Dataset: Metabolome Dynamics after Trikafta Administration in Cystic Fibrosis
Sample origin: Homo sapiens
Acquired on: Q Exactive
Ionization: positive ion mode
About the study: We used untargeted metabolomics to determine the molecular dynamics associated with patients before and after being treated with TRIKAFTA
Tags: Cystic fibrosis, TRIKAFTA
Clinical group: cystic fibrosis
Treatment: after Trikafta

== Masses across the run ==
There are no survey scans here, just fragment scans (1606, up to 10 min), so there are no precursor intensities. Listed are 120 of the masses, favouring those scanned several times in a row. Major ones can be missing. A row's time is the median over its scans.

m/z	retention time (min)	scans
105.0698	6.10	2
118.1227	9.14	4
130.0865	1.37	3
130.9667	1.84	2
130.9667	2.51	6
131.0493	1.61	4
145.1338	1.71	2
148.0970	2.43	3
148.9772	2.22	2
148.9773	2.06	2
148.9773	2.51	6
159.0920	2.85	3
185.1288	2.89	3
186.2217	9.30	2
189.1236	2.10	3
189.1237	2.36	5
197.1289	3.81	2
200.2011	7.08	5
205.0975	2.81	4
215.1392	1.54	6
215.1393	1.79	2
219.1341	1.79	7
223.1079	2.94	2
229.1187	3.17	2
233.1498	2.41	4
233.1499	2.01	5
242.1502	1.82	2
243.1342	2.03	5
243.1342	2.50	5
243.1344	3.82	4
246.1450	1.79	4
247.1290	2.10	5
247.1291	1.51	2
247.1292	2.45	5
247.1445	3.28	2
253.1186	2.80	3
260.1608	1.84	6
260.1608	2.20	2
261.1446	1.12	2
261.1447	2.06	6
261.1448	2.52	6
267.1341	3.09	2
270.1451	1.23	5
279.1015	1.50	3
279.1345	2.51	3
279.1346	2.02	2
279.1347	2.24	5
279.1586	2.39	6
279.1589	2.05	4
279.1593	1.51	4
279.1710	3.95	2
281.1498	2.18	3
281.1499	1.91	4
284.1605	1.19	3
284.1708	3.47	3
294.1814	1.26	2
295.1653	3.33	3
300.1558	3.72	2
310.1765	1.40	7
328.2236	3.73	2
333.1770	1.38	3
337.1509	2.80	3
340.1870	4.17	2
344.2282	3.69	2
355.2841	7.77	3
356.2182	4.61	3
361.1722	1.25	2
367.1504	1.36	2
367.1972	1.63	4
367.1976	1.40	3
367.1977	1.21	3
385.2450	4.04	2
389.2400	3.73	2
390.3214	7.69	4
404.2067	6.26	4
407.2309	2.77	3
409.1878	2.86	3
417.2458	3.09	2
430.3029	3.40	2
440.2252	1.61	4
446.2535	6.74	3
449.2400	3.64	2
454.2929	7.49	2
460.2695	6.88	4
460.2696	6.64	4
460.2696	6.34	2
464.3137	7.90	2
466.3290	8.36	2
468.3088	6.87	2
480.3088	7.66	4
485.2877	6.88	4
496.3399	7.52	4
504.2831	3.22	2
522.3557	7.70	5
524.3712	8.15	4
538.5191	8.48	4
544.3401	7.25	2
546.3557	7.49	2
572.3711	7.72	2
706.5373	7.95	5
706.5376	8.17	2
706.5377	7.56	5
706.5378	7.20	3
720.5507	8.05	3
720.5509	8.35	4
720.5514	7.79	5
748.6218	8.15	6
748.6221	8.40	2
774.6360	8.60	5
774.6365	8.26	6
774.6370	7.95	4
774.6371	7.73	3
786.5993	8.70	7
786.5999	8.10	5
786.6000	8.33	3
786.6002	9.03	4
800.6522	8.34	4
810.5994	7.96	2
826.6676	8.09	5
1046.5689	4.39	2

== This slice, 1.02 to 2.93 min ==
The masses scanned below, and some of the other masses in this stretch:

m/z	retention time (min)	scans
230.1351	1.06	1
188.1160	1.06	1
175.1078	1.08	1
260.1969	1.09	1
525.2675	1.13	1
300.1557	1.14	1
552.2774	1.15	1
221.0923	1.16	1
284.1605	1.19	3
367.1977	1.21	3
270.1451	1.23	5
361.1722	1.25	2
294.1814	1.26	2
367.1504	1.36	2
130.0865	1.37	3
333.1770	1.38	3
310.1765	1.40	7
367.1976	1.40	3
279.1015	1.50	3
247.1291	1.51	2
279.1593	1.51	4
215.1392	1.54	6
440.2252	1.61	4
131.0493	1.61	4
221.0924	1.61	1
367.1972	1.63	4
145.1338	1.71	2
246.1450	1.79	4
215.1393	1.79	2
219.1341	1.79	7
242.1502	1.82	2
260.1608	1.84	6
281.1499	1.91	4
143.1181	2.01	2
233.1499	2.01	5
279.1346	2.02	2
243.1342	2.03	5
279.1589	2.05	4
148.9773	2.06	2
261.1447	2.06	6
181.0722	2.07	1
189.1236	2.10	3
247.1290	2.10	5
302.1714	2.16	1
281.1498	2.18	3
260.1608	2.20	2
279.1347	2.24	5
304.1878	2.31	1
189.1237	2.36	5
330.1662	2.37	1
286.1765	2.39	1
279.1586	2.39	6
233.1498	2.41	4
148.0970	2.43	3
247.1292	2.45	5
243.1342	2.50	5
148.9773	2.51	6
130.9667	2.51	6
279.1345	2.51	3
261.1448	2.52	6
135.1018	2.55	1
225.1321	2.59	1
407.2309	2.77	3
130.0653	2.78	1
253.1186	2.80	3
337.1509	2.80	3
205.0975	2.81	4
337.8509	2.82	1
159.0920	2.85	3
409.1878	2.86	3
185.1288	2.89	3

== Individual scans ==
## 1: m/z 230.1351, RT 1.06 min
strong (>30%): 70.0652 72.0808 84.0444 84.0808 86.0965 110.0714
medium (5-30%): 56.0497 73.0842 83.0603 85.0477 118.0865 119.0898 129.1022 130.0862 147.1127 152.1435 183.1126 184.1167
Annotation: Small ions: 118.0865 C5H12NO2+, 86.0965 C5H12N+, 72.0808 C4H10N+.

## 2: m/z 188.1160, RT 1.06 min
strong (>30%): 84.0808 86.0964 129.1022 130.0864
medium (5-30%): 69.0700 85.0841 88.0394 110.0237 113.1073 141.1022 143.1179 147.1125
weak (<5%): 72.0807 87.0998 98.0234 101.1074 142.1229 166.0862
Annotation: Small ions: 147.1125 C6H15N2O2+, 143.1179 C7H15N2O+, 141.1022 C7H13N2O+, 130.0864 C6H12NO2+, 129.1022 C6H13N2O+, 113.1073 C6H13N2+, 86.0964 C5H12N+, 84.0808 C5H10N+, 69.0700 C5H9+.

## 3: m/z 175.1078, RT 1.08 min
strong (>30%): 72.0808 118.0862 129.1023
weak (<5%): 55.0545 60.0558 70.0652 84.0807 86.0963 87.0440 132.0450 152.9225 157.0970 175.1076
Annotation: [M+H]+ of C7H14N2O3; probably Gly-Val, CC(C)C(NC(=O)CN)C(=O)O or a near isomer. Class: Carboxylic acids and derivatives.
Peak assignments: 70.0652 C4H8N+ (C3H7NO3 lost); 72.0808 C4H10N+ (C3H5NO3 lost); 86.0963 C5H12N+ (C2H3NO3 lost); 118.0862 C5H12NO2+ (C2H3NO lost); 129.1023 C6H13N2O+ (CH2O2 lost); 175.1076 C7H15N2O3+ precursor

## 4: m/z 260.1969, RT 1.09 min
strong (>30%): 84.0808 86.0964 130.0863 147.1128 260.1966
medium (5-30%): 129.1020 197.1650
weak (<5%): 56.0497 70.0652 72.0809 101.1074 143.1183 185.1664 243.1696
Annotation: Likely formula C12H25N3O3 ([M+H]+, ion C12H26N3O3+). Class: Carboxylic acids and derivatives.
Candidates for C12H25N3O3 [M+H]+, with the chance of each: 0.20 isoleucyl-lysine, CCC(C)C(N)C(=O)NC(CCCCN)C(=O)O; 0.12 leucyllysine, CC(C)CC(N)C(=O)NC(CCCCN)C(=O)O; 0.68 other
Peak assignments: 84.0808 C5H10N+ (C7H16N2O3 lost); 86.0964 C5H12N+ (C7H14N2O3 lost); 129.1020 C6H13N2O+ (C6H13NO2 lost); 130.0863 C6H12NO2+ (C6H14N2O lost); 147.1128 C6H15N2O2+ (C6H11NO lost); 197.1650 C11H21N2O+ (CH5NO2 lost); 260.1966 C12H26N3O3+ precursor

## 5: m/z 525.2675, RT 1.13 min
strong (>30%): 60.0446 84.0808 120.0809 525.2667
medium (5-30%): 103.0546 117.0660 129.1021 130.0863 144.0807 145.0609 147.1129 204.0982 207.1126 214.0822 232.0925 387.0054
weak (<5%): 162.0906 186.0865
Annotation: Small ions: 147.1129 C6H15N2O2+, 145.0609 C5H9N2O3+, 144.0807 C10H10N+, 130.0863 C6H12NO2+, 129.1021 C6H13N2O+, 120.0809 C8H10N+, 117.0660 C4H9N2O2+, 103.0546 C8H7+, 84.0808 C5H10N+, 60.0446 C2H6NO+. Candidate ion formulas, none certain: C23H37N6O8+, score 0.09.

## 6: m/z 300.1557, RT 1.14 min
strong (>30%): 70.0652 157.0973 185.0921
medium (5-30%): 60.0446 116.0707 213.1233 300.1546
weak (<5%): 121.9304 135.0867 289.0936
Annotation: [M+H]+ of C13H21N3O5; probably Ser-Pro-Pro, NC(CO)C(=O)N1CCCC1C(=O)N1CCCC1C(=O)O or a near isomer. Class: Polypeptides.
Peak assignments: 60.0446 C2H6NO+; 70.0652 C4H8N+; 116.0707 C5H10NO2+ (C8H12N2O3 lost); 157.0973 C7H13N2O2+ (C6H9NO3 lost); 185.0921 C8H13N2O3+ (C5H9NO2 lost); 213.1233 C10H17N2O3+ (C3H5NO2 lost); 300.1546 C13H22N3O5+ precursor

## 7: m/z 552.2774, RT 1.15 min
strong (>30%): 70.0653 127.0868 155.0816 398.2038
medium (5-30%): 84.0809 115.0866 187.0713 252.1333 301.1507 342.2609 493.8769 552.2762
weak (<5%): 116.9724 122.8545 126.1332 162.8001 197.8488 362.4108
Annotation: Small ions: 155.0816 C7H11N2O2+, 127.0868 C6H11N2O+, 115.0866 C5H11N2O+, 84.0809 C5H10N+, 70.0653 C4H8N+.

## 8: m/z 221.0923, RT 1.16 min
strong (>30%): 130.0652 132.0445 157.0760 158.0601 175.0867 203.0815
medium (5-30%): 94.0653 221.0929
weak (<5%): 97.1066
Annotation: [M+H]+ of C11H12N2O3; best candidate, uncertain: Oxindolylalanine, NC(CC1C(=O)Nc2ccccc21)C(=O)O. Class: Indoles and derivatives.
Candidates for C11H12N2O3 [M+H]+, with the chance of each: 0.63 Oxindolylalanine, NC(CC1C(=O)Nc2ccccc21)C(=O)O; 0.04 O=C(O)C1CC2c3ccccc3NOC2N1; 0.04 2-(3-amino-2-oxo-3,4-dihydro-1H-quinolin-4-yl)acetic acid, NC1C(=O)Nc2ccccc2C1CC(=O)O; 0.03 O=C(O)C1CC2(O)c3ccccc3NC2N1; 0.26 other
Peak assignments: 94.0653 C6H8N+ (C5H5NO3 lost); 130.0652 C9H8N+ (C2H5NO3 lost); 132.0445 C8H6NO+ (C3H7NO2 lost); 157.0760 C10H9N2+ (CH2O2 + H2O lost); 158.0601 C10H8NO+ (CH5NO2 lost); 175.0867 C10H11N2O+ (CH2O2 lost); 203.0815 C11H11N2O2+ (H2O lost); 221.0929 C11H13N2O3+ precursor

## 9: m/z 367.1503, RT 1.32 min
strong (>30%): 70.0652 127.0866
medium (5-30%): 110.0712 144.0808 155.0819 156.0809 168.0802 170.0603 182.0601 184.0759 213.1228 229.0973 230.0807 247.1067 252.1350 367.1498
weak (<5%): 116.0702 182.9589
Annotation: Tentatively 1-beta-D-Glucopyranosyl-L-tryptophan, NC(Cc1cn(C2OC(CO)C(O)C(O)C2O)c2ccccc12)C(=O)O or a related isomer (C17H22N2O7, [M+H]+). This scan alone may not settle the call.
Peak assignments: 70.0652 C4H8N+; 116.0702 C5H10NO2+; 127.0866 C6H11N2O+; 144.0808 C10H10N+; 155.0819 C7H11N2O2+; 156.0809 C11H10N+; 168.0802 C12H10N+ (C5H13NO7 lost); 170.0603 C11H8NO+ (C6H15NO6 lost); 182.0601 C12H8NO+; 184.0759 C12H10NO+ (C5H13NO6 lost); 213.1228 C10H17N2O3+ (C7H6O4 lost); 229.0973 C13H13N2O2+ (C4H10O5 lost); 230.0807 C13H12NO3+ (C4H11NO4 lost); 247.1067 C13H15N2O3+ (C4H8O4 lost); 252.1350 C14H20O4+•; 367.1498 C17H23N2O7+ precursor

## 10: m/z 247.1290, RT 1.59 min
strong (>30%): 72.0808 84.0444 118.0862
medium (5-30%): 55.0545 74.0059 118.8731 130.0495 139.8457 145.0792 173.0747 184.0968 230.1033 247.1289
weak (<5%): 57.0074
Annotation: [M+H]+ of C10H18N2O5, probably gamma-glutamylvaline, CC(C)C(NC(=O)CCC(N)C(=O)O)C(=O)O. Class: Carboxylic acids and derivatives.
Candidates for C10H18N2O5 [M+H]+, with the chance of each: 0.70 gamma-glutamylvaline, CC(C)C(NC(=O)CCC(N)C(=O)O)C(=O)O; 0.04 2-amino-5-[[(1S)-1-carboxybutyl]amino]-5-oxopentanoic acid, CCCC(NC(=O)CCC(N)C(=O)O)C(=O)O; 0.26 other
Peak assignments: 55.0545 C4H7+ (C6H12N2O5 lost); 72.0808 C4H10N+ valine immonium; 84.0444 C4H6NO+ (C6H13NO4 lost); 118.0862 C5H12NO2+ (*NC(C(=O)O)C(C)C); 130.0495 C5H8NO3+ (*C(=O)CCC(N)C(=O)O); 184.0968 C9H14NO3+ (CH5NO2 lost); 230.1033 C10H16NO5+ (NH3 lost); 247.1289 C10H19N2O5+ precursor

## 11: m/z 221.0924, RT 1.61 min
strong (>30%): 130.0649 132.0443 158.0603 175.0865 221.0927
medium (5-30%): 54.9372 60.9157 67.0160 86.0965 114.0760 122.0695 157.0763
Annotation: [M+H]+ of C11H12N2O3; best candidate, uncertain: Oxindolylalanine, NC(CC1C(=O)Nc2ccccc21)C(=O)O.
Candidates for C11H12N2O3 [M+H]+, with the chance of each: 0.63 Oxindolylalanine, NC(CC1C(=O)Nc2ccccc21)C(=O)O; 0.04 O=C(O)C1CC2c3ccccc3NOC2N1; 0.04 2-(3-amino-2-oxo-3,4-dihydro-1H-quinolin-4-yl)acetic acid, NC1C(=O)Nc2ccccc2C1CC(=O)O; 0.03 O=C(O)C1CC2(O)c3ccccc3NC2N1; 0.26 other
Peak assignments: 130.0649 C9H8N+ (C2H5NO3 lost); 132.0443 C8H6NO+ (C3H7NO2 lost); 157.0763 C10H9N2+ (CH2O2 + H2O lost); 158.0603 C10H8NO+ (CH5NO2 lost); 175.0865 C10H11N2O+ (CH2O2 lost); 221.0927 C11H13N2O3+ precursor

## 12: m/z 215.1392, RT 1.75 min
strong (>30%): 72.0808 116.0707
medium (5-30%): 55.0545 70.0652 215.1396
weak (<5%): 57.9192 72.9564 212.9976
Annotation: [M+H]+ of C10H18N2O3; probably Valylproline, CC(C)C(N)C(=O)N1CCCC1C(=O)O or a near isomer. Class: Carboxylic acids and derivatives.
Peak assignments: 55.0545 C4H7+ (C6H12N2O3 lost); 70.0652 C4H8N+ (C6H11NO3 lost); 72.0808 C4H10N+ (C6H9NO3 lost); 116.0707 C5H10NO2+ (C5H9NO lost); 215.1396 C10H19N2O3+ precursor

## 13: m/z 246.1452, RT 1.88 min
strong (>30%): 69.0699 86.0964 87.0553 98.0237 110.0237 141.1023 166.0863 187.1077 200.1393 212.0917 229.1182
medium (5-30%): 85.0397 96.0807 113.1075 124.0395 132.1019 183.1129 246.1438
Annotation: Likely formula C10H19N3O4 ([M+H]+, ion C10H20N3O4+). Class: Carboxylic acids and derivatives.
Candidates for C10H19N3O4 [M+H]+, with the chance of each: 0.18 Asparaginyl-Isoleucine, CCC(C)C(NC(=O)C(N)CC(N)=O)C(=O)O; 0.04 Asn-Leu, CC(C)CC(NC(=O)C(N)CC(N)=O)C(=O)O; 0.78 other
Peak assignments: 69.0699 C5H9+ (C5H11N3O4 lost); 85.0397 C3H5N2O+ (C7H15NO3 lost); 86.0964 C5H12N+ (C5H8N2O4 lost); 87.0553 C3H7N2O+ (C7H13NO3 lost); 96.0807 C6H10N+ (C4H10N2O4 lost); 98.0237 C4H4NO2+ (C6H16N2O2 lost); 110.0237 C5H4NO2+; 113.1075 C6H13N2+ (C4H7NO4 lost); 124.0395 C6H6NO2+; 132.1019 C6H14NO2+ (C4H6N2O2 lost); 141.1023 C7H13N2O+ (C3H7NO3 lost); 166.0863 C9H12NO2+; 183.1129 C9H15N2O2+ (CH5NO2 lost); 187.1077 C8H15N2O3+ (C2H5NO lost); 200.1393 C9H18N3O2+ (CH2O2 lost); 229.1182 C10H17N2O4+ (NH3 lost); 246.1438 C10H20N3O4+ precursor

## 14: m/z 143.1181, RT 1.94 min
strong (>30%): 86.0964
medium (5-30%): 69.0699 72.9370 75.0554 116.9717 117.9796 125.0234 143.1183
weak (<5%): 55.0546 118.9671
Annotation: Likely formula C7H14N2O ([M+H]+, ion C7H15N2O+). Class: Carboxylic acids and derivatives.
Peak assignments: 55.0546 C4H7+ (C3H8N2O lost); 69.0699 C5H9+ (C2H6N2O lost); 75.0554 C2H7N2O+ (C5H8 lost); 86.0964 C5H12N+ (C2H3NO lost); 143.1183 C7H15N2O+ precursor

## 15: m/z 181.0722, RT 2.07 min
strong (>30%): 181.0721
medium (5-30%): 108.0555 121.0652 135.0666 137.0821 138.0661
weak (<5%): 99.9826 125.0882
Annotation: [M+H]+ of C7H8N4O2; best candidate, uncertain: Theobromine, Cn1cnc2c1c(=O)[nH]c(=O)n2C. Class: Imidazopyrimidines.
Candidates for C7H8N4O2 [M+H]+, with the chance of each: 0.60 Theobromine, Cn1cnc2c1c(=O)[nH]c(=O)n2C; 0.05 3,8-dimethyl-7H-purine-2,6-dione, Cc1nc2c([nH]1)c(=O)[nH]c(=O)n2C; 0.04 3,7-dimethyl-9H-purine-6,8-dione, Cn1cnc(=O)c2c1[nH]c(=O)n2C; 0.31 other
Peak assignments: 108.0555 C5H6N3+ (C2H3NO2 lost); 135.0666 C6H7N4+ (CH2O2 lost); 137.0821 C6H9N4+ (CO2 lost); 138.0661 C6H8N3O+ (HNCO lost); 181.0721 C7H9N4O2+ precursor

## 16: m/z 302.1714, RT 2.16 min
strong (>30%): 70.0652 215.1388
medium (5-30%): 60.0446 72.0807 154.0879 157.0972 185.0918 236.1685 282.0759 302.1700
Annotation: [M+H]+ of C13H23N3O5; probably Ser-Pro-Val, CC(C)C(NC(=O)C1CCCN1C(=O)C(N)CO)C(=O)O or a near isomer. Class: Carboxylic acids and derivatives.
Peak assignments: 60.0446 C2H6NO+; 70.0652 C4H8N+; 72.0807 C4H10N+; 157.0972 C7H13N2O2+ (C6H11NO3 lost); 185.0918 C8H13N2O3+ (C5H11NO2 lost); 215.1388 C10H19N2O3+ (C3H5NO2 lost); 302.1700 C13H24N3O5+ precursor

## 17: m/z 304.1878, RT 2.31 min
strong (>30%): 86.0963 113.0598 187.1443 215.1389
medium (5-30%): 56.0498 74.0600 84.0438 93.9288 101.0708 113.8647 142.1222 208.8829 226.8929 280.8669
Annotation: Tentatively Thr-Ala-Ile, CCC(C)C(NC(=O)C(C)NC(=O)C(N)C(C)O)C(=O)O or a related isomer (C13H25N3O5, [M+H]+). Class: Polypeptides.
Peak assignments: 56.0498 C3H6N+; 74.0600 C3H8NO+; 84.0438 C4H6NO+; 86.0963 C5H12N+; 101.0708 C4H9N2O+; 113.0598 C6H9O2+ (C7H17N3O3 lost); 142.1222 C8H16NO+ (C5H10N2O4 lost); 187.1443 C9H19N2O2+ (C4H7NO3 lost); 215.1389 C10H19N2O3+ (C3H7NO2 lost)

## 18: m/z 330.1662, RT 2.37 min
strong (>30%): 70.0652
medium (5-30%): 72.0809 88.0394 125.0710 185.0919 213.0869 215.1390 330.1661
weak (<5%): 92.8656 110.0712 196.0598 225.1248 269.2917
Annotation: Tentatively Asp-Pro-Val, CC(C)C(NC(=O)C1CCCN1C(=O)C(N)CC(=O)O)C(=O)O or a related isomer (C14H23N3O6, [M+H]+). Class: Carboxylic acids and derivatives.
Peak assignments: 70.0652 C4H8N+; 72.0809 C4H10N+; 88.0394 C3H6NO2+; 110.0712 C5H8N3+; 125.0710 C6H9N2O+; 185.0919 C8H13N2O3+ (C6H11NO3 lost); 196.0598 C9H10NO4+ (C5H14N2O2 lost); 213.0869 C9H13N2O4+ (C5H11NO2 lost); 215.1390 C10H19N2O3+ (C4H5NO3 lost); 330.1661 C14H24N3O6+ precursor

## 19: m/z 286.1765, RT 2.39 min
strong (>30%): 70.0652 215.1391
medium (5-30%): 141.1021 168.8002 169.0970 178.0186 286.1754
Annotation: Tentatively Ala-Pro-Val, CC(N)C(=O)N1CCCC1C(=O)NC(C(=O)O)C(C)C or a related isomer (C13H23N3O4, [M+H]+). Class: Carboxylic acids and derivatives.
Peak assignments: 70.0652 C4H8N+; 141.1021 C7H13N2O+ (C6H11NO3 lost); 169.0970 C8H13N2O2+ (C5H11NO2 lost); 215.1391 C10H19N2O3+ (C3H5NO lost); 286.1754 C13H24N3O4+ precursor

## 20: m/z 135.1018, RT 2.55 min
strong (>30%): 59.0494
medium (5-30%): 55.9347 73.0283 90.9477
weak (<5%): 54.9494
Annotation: Likely formula C6H14O3 ([M+H]+, ion C6H15O3+).
Candidates for C6H14O3 [M+H]+, with the chance of each: 0.31 1,2,6-Hexanetriol, OCCCCC(O)CO; 0.22 Diglyme, COCCOCCOC; 0.09 poly(propylene glycol) macromolecule, CC(O)COC(C)CO; 0.38 other
Peak assignments: 59.0494 C3H7O+ (C3H8O2 lost); 73.0283 C3H5O2+

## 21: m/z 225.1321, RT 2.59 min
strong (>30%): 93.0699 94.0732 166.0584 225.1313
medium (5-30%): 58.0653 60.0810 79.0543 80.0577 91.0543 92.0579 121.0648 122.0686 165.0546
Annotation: Losses from the precursor: C3H9N to 166.0584. Small ions: 121.0648 C8H9O+, 93.0699 C7H9+, 91.0543 C7H7+, 79.0543 C6H7+, 60.0810 C3H10N+, 58.0653 C3H8N+.

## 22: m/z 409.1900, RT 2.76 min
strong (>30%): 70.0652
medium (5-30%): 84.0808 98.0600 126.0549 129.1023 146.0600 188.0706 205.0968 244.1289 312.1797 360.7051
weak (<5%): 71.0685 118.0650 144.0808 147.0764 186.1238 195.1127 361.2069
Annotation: Small ions: 129.1023 C6H13N2O+, 126.0549 C6H8NO2+, 98.0600 C5H8NO+, 84.0808 C5H10N+, 70.0652 C4H8N+. Candidate ion formulas, none certain: C19H29N4O4S+, score 0.09.

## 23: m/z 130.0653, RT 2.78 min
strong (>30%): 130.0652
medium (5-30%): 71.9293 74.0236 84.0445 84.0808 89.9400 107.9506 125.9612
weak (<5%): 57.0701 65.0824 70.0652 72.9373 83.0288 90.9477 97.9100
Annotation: Tentative composition C9H8N+. Possibly formed in the source.

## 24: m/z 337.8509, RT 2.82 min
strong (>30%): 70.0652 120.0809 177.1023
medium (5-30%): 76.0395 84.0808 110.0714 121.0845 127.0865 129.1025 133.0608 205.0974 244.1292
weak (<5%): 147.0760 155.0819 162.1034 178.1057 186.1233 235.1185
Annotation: Small ions: 129.1025 C6H13N2O+, 127.0865 C6H11N2O+, 120.0809 C8H10N+, 110.0714 C5H8N3+, 84.0808 C5H10N+, 76.0395 C2H6NO2+, 70.0652 C4H8N+.

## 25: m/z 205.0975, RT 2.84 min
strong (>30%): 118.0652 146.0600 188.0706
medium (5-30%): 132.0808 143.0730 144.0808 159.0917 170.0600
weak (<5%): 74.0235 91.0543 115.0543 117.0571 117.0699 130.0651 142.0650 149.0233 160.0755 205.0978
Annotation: Neutral formula C11H12N2O2 ([M+H]+); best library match Tryptophan, SMILES NC(Cc1c[nH]c2ccccc12)C(=O)O. Belongs to Organoheterocyclic compounds > Indoles and derivatives.
Peak assignments: 74.0235 C2H4NO2+ (C9H9N lost); 91.0543 C7H7+ (C4H6N2O2 lost); 115.0543 C9H7+ (C2H6N2O2 lost); 117.0699 C9H9+ (C2H4N2O2 lost); 118.0652 C8H8N+ (*c1c[nH]c2ccccc12); 130.0651 C9H8N+ indolylmethyl (quinolinium); 132.0808 C9H10N+ (*Cc1c[nH]c2ccccc12); 142.0650 C10H8N+ (CH5NO2 lost); 144.0808 C10H10N+ (CH3NO2 lost); 146.0600 C9H8NO+ (C2H5NO lost); 159.0917 C10H11N2+ tryptophan immonium; 160.0755 C10H10NO+ (CH3NO lost); 170.0600 C11H8NO+ (H2O + NH3 lost); 188.0706 C11H10NO2+ (NH3 lost); 205.0978 C11H13N2O2+ precursor

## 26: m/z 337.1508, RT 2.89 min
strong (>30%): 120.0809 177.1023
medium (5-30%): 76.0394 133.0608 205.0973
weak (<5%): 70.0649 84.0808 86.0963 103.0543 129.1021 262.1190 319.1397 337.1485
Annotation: Tentatively NCC(=O)NC(Cc1ccccc1)C(=O)NCC(=O)NCC(=O)O or a related isomer (C15H20N4O5, [M+H]+). Class: Polypeptides.
Peak assignments: 76.0394 C2H6NO2+; 120.0809 C8H10N+; 133.0608 C4H9N2O3+; 177.1023 C10H13N2O+ (C5H8N2O4 lost); 205.0973 C11H13N2O2+ (C4H8N2O3 lost); 337.1485 C15H21N4O5+ precursor

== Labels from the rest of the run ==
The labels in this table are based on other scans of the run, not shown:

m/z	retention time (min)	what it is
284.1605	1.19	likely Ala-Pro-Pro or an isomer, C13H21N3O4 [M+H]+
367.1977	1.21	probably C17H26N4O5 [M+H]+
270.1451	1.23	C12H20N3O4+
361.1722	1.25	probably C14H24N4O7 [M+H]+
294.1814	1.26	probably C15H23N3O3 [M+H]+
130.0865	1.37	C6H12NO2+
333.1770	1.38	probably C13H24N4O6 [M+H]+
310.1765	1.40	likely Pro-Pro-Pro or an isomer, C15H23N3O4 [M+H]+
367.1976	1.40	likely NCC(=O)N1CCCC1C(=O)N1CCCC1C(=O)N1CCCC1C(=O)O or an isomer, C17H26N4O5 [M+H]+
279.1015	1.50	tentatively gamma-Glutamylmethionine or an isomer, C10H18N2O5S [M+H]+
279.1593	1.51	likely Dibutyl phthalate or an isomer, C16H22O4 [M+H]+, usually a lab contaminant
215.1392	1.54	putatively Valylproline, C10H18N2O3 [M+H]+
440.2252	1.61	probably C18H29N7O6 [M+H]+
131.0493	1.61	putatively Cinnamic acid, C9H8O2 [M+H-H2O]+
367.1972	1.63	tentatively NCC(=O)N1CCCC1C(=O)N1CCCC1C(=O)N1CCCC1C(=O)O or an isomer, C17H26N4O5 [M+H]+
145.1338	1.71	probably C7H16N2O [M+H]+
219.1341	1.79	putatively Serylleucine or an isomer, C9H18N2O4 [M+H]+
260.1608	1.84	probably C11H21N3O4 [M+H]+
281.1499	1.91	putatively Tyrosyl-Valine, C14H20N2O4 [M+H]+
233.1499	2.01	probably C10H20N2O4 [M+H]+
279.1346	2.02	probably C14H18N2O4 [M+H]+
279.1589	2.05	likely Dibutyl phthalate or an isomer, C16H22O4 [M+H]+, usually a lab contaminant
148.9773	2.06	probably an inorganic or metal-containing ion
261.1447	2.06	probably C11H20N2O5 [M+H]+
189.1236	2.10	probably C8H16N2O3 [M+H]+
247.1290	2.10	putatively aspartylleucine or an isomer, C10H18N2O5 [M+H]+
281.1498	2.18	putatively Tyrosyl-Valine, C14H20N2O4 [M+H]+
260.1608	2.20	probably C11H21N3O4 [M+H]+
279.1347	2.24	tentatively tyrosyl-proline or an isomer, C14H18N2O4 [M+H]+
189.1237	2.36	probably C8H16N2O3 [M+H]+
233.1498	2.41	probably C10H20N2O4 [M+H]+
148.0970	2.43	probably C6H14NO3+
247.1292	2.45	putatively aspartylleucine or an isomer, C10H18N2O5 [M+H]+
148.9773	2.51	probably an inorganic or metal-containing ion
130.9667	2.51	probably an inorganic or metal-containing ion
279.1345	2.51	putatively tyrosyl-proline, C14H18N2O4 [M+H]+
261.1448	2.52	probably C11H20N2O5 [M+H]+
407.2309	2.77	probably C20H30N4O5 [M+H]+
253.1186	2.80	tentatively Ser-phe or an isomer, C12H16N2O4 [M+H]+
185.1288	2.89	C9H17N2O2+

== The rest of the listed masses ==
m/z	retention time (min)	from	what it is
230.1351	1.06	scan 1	unassigned
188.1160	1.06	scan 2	unassigned
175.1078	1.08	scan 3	likely Gly-Val or an isomer, C7H14N2O3 [M+H]+
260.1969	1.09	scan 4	probably C12H25N3O3 [M+H]+
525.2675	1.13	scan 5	unassigned
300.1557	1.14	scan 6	likely Ser-Pro-Pro or an isomer, C13H21N3O5 [M+H]+
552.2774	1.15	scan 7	unassigned
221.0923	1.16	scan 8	tentatively Oxindolylalanine, C11H12N2O3 [M+H]+
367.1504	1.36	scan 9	tentatively 1-beta-D-Glucopyranosyl-L-tryptophan or an isomer, C17H22N2O7 [M+H]+
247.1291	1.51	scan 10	likely gamma-glutamylvaline, C10H18N2O5 [M+H]+
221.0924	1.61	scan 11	tentatively Oxindolylalanine, C11H12N2O3 [M+H]+
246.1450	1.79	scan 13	probably C10H19N3O4 [M+H]+
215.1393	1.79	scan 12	likely Valylproline or an isomer, C10H18N2O3 [M+H]+
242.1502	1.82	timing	probably [M+H-H2O]+ of the molecule that gives 260.1608 (C11H21N3O4)
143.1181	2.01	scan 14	probably C7H14N2O [M+H]+
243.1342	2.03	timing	probably [M+H-H2O]+ of the molecule that gives 261.1447 (C11H20N2O5)
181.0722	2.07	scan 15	tentatively Theobromine, C7H8N4O2 [M+H]+
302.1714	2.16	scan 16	likely Ser-Pro-Val or an isomer, C13H23N3O5 [M+H]+
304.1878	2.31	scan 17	tentatively Thr-Ala-Ile or an isomer, C13H25N3O5 [M+H]+
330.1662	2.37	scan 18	tentatively Asp-Pro-Val or an isomer, C14H23N3O6 [M+H]+
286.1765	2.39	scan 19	tentatively Ala-Pro-Val or an isomer, C13H23N3O4 [M+H]+
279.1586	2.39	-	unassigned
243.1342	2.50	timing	probably [M+H-H2O]+ of the molecule that gives 261.1448 (C11H20N2O5)
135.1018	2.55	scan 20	probably C6H14O3 [M+H]+
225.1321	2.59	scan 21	unassigned
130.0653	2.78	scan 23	tentatively C9H8N+
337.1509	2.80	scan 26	tentatively NCC(=O)NC(Cc1ccccc1)C(=O)NCC(=O)NCC(=O)O or an isomer, C15H20N4O5 [M+H]+
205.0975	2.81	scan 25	putatively Tryptophan, C11H12N2O2 [M+H]+
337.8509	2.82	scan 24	unassigned
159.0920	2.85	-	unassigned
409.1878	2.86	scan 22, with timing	probably [2M+H]+ of the molecule that gives 205.0975 (putatively Tryptophan)

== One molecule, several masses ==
- At 1.84 min, 2 masses probably come from one molecule, C11H21N3O4: 260.1608 [M+H]+ and 242.1502 [M+H-H2O]+.
- At 2.06 min, 2 masses probably come from one molecule, C11H20N2O5: 261.1447 [M+H]+ and 243.1342 [M+H-H2O]+.
- At 2.52 min, 2 masses probably come from one molecule, C11H20N2O5: 261.1448 [M+H]+ and 243.1342 [M+H-H2O]+.
- At 2.81 min, 2 masses probably come from one molecule, putatively Tryptophan (C11H12N2O2): 205.0975 [M+H]+ and 409.1878 [2M+H]+.